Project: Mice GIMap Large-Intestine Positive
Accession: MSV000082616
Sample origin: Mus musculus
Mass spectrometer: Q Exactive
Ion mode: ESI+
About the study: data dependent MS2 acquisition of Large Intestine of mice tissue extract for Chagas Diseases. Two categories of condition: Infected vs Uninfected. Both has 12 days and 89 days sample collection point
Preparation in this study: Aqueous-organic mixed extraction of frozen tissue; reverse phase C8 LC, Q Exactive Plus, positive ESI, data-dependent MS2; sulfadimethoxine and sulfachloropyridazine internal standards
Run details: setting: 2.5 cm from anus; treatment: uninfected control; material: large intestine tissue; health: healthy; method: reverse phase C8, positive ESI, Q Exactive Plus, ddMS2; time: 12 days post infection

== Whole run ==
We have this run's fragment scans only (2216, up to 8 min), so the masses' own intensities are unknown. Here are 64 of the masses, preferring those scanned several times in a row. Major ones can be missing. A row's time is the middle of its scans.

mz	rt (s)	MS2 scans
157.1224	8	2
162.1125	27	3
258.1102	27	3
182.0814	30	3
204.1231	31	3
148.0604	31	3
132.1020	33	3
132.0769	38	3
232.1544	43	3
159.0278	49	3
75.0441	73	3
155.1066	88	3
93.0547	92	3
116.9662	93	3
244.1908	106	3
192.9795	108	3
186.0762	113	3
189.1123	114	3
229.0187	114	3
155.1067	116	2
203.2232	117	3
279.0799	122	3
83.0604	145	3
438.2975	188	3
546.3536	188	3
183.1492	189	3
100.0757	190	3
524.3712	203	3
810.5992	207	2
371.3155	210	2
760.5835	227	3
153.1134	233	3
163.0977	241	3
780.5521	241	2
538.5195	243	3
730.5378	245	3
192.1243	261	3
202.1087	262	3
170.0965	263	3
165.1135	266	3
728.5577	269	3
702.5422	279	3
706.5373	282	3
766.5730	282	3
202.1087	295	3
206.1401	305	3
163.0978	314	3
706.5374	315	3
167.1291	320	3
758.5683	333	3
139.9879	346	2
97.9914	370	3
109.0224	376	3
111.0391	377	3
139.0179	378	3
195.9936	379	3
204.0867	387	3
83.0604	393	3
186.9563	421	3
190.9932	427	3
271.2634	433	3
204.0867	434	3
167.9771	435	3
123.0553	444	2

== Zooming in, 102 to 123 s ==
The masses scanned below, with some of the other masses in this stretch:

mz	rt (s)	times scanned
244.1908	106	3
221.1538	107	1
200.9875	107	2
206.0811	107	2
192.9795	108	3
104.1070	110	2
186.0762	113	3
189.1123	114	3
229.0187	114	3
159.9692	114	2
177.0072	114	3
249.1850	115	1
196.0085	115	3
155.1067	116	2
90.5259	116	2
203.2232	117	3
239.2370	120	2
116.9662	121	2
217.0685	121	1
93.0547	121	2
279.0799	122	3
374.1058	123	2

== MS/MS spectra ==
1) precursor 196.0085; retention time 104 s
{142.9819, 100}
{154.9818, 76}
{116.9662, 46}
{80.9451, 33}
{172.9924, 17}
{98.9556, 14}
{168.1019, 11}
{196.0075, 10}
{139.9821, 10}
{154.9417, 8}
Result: Reads as inorganic or metal-containing ion. (p = 0.80)

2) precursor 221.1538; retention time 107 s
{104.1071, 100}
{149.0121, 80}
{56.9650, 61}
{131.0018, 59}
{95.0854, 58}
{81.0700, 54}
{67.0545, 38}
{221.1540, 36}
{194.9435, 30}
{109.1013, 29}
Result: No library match. No confident formula. Fragments with one fitting formula: 109.1013 C8H13+, 95.0854 C7H11+, 81.0700 C6H9+, 67.0545 C5H7+.

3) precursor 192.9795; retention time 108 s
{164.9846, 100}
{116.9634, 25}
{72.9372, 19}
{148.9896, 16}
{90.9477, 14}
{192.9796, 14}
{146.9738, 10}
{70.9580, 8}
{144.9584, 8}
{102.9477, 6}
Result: Reads as inorganic or metal-containing ion. (p = 0.80)

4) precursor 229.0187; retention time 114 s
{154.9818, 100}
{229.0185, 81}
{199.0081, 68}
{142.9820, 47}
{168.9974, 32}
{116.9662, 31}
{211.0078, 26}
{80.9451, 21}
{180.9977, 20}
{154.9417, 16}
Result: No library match. No confident formula. Precursor loses H2O to 211.0078, CH2O to 199.0081, C2H4O2 to 168.9974.

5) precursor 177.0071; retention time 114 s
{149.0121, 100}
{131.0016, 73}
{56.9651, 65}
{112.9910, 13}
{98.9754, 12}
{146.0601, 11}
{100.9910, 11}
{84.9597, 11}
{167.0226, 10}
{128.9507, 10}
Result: Likely calcium adduct ion: CaC4H9O5+. (p = 0.95)

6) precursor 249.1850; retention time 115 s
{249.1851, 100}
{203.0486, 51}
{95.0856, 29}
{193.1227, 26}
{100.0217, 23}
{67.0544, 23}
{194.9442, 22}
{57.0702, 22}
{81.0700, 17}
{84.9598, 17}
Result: Likely formula C16H24O2 ([M+H]+, ion C16H25O2+). (p = 0.87).
Annotated peaks: m/z 249.1851 precursor; m/z 193.1227 C12H17O2+ (C4H8 lost); m/z 95.0856 C7H11+ (C9H14O2 lost); m/z 81.0700 C6H9+ (C10H16O2 lost); m/z 67.0544 C5H7+ (C11H18O2 lost); m/z 57.0702 C4H9+ (C12H16O2 lost)

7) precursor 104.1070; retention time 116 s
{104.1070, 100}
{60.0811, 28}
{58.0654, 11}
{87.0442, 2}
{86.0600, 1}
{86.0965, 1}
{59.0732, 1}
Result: Likely Choline, C[N+](C)(C)CCO (C5H14NO, [M]+). (p = 0.77). Likely class: Organonitrogen compounds.
Annotated peaks: m/z 104.1070 precursor; m/z 60.0811 C3H10N+ protonated trimethylamine; m/z 58.0654 C3H8N+ dimethyliminium
Chance of each structure for C5H14NO [M]+: Choline, C[N+](C)(C)CCO, p=0.77; none of these, p=0.23

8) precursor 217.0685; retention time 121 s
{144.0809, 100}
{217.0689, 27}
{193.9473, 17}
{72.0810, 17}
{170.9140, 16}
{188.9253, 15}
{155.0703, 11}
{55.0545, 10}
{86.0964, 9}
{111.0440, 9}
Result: Ion formula probably C7H14NaO6+. This spectrum alone may not be enough to confirm it. Some main peaks are unassigned, so the spectrum may be mixed.

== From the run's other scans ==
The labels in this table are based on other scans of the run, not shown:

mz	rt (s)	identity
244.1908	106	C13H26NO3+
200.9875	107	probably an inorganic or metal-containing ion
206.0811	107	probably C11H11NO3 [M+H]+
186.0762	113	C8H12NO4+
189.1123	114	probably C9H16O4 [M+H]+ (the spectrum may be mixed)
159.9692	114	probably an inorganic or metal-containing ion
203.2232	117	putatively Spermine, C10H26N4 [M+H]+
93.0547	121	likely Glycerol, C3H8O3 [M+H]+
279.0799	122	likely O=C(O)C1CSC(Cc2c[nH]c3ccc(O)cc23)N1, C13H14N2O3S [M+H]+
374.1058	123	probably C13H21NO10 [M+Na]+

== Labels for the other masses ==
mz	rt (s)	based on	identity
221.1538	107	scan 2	unknown
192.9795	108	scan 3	probably an inorganic or metal-containing ion
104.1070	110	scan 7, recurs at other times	likely Choline, C5H14NO [M]+ (perhaps background, or a peak's tail)
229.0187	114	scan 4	unknown
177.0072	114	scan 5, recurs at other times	probably a calcium adduct ion (perhaps background, or a peak's tail)
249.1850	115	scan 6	probably C16H24O2 [M+H]+
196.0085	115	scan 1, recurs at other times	probably an inorganic or metal-containing ion (perhaps background, or a peak's tail)
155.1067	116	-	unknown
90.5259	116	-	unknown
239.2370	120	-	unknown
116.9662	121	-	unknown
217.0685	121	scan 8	tentatively C7H14NaO6+ (the spectrum may be mixed)